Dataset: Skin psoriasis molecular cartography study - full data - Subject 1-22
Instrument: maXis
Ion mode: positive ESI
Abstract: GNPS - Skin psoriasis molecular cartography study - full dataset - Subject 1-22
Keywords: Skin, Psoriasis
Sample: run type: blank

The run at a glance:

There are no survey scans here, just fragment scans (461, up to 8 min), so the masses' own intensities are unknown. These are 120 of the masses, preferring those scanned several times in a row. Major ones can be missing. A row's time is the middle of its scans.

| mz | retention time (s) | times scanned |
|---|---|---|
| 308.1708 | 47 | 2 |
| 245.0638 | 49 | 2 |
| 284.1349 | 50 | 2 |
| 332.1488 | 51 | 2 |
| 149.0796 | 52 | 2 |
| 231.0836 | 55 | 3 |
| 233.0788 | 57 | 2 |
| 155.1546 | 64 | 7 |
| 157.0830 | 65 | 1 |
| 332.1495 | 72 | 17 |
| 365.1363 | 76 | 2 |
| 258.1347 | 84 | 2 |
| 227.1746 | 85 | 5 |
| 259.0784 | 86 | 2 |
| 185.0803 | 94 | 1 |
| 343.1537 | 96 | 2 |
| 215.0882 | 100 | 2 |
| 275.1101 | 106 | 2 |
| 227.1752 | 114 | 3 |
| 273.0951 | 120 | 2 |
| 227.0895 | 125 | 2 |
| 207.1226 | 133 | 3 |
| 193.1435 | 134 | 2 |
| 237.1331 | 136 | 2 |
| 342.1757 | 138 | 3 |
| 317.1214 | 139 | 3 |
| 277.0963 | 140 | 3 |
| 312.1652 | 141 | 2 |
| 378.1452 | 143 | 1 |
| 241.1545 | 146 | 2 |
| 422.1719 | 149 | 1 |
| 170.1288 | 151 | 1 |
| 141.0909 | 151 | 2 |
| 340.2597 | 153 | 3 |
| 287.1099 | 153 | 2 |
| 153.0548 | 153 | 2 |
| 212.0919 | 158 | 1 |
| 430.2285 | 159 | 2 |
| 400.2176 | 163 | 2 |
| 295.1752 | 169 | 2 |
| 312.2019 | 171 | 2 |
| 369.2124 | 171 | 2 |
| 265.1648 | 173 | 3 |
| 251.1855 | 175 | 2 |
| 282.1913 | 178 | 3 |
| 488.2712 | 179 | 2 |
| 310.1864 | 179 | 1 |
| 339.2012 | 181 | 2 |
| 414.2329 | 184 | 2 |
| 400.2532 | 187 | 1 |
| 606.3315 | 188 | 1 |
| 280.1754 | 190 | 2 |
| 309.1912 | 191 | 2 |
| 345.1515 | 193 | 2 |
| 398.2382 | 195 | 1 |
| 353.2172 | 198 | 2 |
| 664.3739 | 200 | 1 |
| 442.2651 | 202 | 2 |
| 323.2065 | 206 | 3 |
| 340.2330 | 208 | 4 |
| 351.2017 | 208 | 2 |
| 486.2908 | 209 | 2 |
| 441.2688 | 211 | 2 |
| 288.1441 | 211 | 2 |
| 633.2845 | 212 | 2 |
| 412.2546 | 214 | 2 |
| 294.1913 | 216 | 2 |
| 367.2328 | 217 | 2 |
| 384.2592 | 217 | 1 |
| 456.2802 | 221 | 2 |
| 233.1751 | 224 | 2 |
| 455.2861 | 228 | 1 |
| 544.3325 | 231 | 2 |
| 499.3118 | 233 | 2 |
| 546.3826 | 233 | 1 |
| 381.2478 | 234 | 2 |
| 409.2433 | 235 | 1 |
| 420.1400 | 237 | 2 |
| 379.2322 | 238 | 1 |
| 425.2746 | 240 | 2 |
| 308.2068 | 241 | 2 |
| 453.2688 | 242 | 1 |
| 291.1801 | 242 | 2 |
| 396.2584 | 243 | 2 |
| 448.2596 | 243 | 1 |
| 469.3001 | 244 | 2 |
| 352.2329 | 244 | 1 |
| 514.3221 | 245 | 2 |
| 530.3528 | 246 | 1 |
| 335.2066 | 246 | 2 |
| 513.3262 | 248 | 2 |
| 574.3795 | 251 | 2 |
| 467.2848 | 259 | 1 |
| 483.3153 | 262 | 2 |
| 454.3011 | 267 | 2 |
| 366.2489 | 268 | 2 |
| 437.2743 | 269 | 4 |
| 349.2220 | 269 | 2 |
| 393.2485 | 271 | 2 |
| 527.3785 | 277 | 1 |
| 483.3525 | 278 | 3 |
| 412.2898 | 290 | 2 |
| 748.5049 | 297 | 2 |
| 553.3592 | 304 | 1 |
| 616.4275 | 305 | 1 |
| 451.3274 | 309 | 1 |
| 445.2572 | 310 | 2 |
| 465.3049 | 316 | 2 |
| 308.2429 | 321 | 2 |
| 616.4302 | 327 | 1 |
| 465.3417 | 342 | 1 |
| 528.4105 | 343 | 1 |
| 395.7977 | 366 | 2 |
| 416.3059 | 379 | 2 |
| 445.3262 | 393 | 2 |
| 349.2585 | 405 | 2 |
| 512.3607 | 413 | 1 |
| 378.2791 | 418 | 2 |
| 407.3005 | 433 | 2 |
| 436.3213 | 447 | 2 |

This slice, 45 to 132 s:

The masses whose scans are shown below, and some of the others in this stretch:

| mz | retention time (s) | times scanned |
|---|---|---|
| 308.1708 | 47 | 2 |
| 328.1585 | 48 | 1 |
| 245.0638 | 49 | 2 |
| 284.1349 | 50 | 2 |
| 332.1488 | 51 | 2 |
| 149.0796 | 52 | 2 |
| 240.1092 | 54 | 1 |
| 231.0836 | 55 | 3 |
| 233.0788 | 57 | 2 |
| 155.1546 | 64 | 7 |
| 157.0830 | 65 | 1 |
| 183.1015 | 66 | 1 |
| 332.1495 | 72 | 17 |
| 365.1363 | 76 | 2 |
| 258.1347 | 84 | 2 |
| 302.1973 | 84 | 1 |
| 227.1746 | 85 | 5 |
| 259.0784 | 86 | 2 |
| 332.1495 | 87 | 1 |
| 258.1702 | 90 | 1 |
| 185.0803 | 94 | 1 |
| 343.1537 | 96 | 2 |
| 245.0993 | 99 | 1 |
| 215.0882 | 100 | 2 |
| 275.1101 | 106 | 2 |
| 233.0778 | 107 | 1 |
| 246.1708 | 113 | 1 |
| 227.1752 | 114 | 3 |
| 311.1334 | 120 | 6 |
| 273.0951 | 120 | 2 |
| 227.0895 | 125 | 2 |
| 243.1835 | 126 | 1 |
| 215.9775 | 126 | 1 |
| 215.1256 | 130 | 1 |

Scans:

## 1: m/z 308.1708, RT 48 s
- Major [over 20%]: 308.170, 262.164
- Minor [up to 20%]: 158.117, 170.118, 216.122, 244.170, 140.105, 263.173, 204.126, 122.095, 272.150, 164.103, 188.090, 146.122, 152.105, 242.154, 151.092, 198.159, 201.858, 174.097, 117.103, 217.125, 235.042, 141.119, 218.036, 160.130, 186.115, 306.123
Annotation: Ion C13H26NO7+, likely [M+H]+ of C13H25NO7; structure open. Likely class: Carboxylic acids and derivatives. A better scan would help confirm this.
Assigned peaks:
m/z 122.095 C8H12N+
m/z 158.117 C8H16NO2+
m/z 170.118 C9H16NO2+
m/z 216.122 C10H18NO4+
m/z 262.164 C12H24NO5+
m/z 272.150 C13H22NO5+
m/z 308.170 C13H26NO7+ (precursor)
Possible structures for C13H25NO7 [M+H]+ (probability):
O=C(O)CCCCCCC(NCC(O)C(O)CO)C(=O)O (in silico) (0.19)
none of these (0.81)

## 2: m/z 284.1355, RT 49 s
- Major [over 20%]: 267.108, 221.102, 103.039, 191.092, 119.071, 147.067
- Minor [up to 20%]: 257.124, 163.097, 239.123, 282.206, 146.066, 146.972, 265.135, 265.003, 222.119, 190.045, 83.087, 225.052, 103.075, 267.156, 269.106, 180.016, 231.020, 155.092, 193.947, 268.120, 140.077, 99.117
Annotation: Tentative composition C11H18N5O4+.
Assigned peaks:
m/z 99.117 C7H15+
m/z 103.039 C4H7O3+
m/z 103.075 C5H11O2+
m/z 119.071 C5H11O3+
m/z 147.067 C7H7N4+
m/z 155.092 C6H11N4O+
m/z 191.092 C9H11N4O+
m/z 221.102 C10H13N4O2+
m/z 257.124 C10H17N4O4+
m/z 267.108 C11H15N4O4+

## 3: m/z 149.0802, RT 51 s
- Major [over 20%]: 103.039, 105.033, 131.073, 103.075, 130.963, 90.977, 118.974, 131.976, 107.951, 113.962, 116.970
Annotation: Ion C6H13O4+, likely [M+H]+ of C6H12O4; structure open.

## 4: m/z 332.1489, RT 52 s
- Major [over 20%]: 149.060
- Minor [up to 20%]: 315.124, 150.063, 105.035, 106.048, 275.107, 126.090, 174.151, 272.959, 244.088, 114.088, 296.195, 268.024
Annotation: [M+NH4]+ of C18H18O5; a weak lead is Diethylene glycol dibenzoate, O=C(OCCOCCOC(=O)c1ccccc1)c1ccccc1 or something close to it.
Assigned peaks:
m/z 149.060 C9H9O2+
m/z 315.124 C18H19O5+
Possible structures for C18H18O5 [M+NH4]+ (probability):
Diethylene glycol dibenzoate, O=C(OCCOCCOC(=O)c1ccccc1)c1ccccc1 (0.49)
none of these (0.51)

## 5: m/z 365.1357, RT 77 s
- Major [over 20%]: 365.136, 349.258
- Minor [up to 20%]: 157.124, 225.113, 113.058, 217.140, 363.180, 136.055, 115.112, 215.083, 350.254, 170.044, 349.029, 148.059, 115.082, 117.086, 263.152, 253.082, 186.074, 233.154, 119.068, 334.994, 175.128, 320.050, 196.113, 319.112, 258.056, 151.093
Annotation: Tentative composition C20H22NaO5+. This ion alone may not settle the call.

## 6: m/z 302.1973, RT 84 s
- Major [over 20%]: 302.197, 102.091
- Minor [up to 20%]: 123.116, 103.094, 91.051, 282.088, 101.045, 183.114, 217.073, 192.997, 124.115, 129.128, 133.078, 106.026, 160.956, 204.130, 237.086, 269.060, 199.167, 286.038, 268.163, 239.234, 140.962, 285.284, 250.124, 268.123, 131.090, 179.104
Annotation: Tentative composition C15H28NO5+. A better scan would help confirm this.

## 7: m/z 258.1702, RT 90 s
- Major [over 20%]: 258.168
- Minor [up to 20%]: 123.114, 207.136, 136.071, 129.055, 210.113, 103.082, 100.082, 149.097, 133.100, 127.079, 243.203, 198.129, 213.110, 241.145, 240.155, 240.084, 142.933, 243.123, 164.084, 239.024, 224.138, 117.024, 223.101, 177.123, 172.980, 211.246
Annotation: Tentative composition C13H24NO4+.

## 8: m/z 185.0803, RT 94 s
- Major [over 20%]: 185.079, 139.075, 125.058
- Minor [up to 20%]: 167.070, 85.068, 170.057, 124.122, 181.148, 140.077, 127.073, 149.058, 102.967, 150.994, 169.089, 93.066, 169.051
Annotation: Ion C9H13O4+, likely [M+H]+ of C9H12O4; structure open.

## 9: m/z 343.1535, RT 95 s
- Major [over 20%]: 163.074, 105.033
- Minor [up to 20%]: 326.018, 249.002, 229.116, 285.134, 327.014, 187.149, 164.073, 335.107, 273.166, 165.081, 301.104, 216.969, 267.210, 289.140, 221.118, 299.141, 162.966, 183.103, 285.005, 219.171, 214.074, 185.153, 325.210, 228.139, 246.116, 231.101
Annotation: Likely Di(propylene glycol) dibenzoate, CC(COCC(C)OC(=O)c1ccccc1)OC(=O)c1ccccc1 or a close isomer (C20H22O5, [M+H]+). Likely class: Benzene and substituted derivatives.
Assigned peaks:
m/z 105.033 C7H5O+
m/z 163.074 C10H11O2+
m/z 187.149 C14H19+
m/z 221.118 C13H17O3+
Possible structures for C20H22O5 [M+H]+ (probability):
Di(propylene glycol) dibenzoate, CC(COCC(C)OC(=O)c1ccccc1)OC(=O)c1ccccc1 (0.43)
2-(2-benzoyloxypropoxy)propyl benzoate, CC(COC(=O)c1ccccc1)OCC(C)OC(=O)c1ccccc1 (0.10)
3-(3-benzoyloxypropoxy)propyl benzoate, O=C(OCCCOCCCOC(=O)c1ccccc1)c1ccccc1 (0.07)
none of these (0.40)

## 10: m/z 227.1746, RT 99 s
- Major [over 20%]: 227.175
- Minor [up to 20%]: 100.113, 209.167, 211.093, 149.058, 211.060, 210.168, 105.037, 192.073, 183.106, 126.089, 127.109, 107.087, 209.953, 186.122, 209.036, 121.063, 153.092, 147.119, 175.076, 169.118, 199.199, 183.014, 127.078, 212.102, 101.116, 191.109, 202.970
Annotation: Ion C12H23N2O2+, likely [M+H]+ of C12H22N2O2; structure open.

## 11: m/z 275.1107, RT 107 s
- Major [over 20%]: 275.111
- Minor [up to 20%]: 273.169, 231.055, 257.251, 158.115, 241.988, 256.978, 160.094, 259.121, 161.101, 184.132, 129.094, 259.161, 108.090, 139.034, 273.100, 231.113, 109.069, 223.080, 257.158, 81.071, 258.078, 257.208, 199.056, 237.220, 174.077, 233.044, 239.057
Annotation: By mass alone: 81.071 C6H9+.

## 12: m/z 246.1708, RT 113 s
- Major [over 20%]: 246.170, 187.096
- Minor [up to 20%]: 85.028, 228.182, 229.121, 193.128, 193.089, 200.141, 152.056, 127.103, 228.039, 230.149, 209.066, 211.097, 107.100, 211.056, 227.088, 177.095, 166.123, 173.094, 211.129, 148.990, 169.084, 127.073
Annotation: Tentative composition C12H24NO4+. A better scan would help confirm this.

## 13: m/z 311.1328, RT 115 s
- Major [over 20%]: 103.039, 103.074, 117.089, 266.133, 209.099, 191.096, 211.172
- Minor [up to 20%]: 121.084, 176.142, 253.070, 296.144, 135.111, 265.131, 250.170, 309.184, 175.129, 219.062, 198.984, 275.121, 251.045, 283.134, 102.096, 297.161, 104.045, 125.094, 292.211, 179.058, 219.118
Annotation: Tentative composition C12H23O9+. Much of the strong signal is not assigned to this ion.

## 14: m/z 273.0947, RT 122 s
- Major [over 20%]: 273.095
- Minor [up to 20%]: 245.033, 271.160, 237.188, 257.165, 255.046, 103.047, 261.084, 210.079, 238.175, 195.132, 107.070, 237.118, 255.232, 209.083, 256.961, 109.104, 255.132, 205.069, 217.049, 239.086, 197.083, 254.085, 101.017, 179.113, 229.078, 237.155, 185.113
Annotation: Mass differences fit HCl to 237.118. By mass alone: 107.070 C4H11O3+.

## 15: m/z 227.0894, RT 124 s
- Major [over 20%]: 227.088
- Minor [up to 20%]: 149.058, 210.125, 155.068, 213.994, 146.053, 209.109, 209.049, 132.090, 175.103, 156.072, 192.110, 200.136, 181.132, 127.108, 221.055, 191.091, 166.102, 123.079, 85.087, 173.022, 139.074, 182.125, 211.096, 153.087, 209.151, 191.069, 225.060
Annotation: Tentative composition C9H16NaO5+. This ion alone may not settle the call.

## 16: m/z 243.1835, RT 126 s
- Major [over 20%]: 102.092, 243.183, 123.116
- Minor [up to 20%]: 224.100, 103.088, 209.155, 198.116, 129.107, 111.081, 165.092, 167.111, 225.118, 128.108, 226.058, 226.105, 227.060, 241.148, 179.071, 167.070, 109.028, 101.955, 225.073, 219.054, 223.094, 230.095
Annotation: By mass alone: 128.108 C7H14NO+.

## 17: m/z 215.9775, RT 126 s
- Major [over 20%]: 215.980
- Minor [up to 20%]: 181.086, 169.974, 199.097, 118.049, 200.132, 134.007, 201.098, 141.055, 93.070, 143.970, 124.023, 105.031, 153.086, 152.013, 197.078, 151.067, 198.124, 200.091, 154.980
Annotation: Tentative composition C7H6NO3S2+. A better scan would help confirm this.

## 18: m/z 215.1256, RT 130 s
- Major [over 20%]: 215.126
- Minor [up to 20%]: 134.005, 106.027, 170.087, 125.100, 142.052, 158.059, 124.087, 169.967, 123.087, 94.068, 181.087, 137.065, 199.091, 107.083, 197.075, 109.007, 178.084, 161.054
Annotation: Tentative composition C9H20NaO4+. This ion alone may not settle the call.

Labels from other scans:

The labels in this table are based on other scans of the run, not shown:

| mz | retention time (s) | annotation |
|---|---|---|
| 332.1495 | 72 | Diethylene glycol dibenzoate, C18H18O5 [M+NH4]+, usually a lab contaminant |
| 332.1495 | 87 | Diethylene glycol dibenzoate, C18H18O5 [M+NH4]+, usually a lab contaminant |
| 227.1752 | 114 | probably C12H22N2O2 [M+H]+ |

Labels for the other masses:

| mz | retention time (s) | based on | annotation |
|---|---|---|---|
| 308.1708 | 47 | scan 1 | probably C13H25NO7 [M+H]+ |
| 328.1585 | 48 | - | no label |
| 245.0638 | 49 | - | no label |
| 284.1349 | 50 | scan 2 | tentatively C11H18N5O4+ |
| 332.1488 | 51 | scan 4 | tentatively Diethylene glycol dibenzoate or an isomer, C18H18O5 [M+NH4]+, usually a lab contaminant |
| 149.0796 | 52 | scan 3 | probably C6H12O4 [M+H]+ |
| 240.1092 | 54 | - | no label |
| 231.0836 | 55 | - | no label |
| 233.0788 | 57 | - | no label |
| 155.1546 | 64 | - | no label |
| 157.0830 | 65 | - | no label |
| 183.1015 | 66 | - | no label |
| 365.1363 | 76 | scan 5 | tentatively C20H22NaO5+ |
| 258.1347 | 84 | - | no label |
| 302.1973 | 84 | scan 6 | tentatively C15H28NO5+ |
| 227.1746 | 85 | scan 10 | probably C12H22N2O2 [M+H]+ |
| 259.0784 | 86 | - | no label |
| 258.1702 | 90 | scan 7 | tentatively C13H24NO4+ |
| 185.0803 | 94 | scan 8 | probably C9H12O4 [M+H]+ |
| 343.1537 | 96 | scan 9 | likely Di(propylene glycol) dibenzoate or an isomer, C20H22O5 [M+H]+, usually a lab contaminant |
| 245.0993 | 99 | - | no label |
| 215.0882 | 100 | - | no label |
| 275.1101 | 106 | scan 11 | no label |
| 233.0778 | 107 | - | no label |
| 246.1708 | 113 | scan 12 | tentatively C12H24NO4+ |
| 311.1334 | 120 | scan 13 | tentatively C12H23O9+ (the spectrum may be mixed) |
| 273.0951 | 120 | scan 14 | no label |
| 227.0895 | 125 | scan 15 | tentatively C9H16NaO5+ |
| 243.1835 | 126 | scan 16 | no label |
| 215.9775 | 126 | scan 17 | tentatively C7H6NO3S2+ |
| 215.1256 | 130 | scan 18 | tentatively C9H20NaO4+ |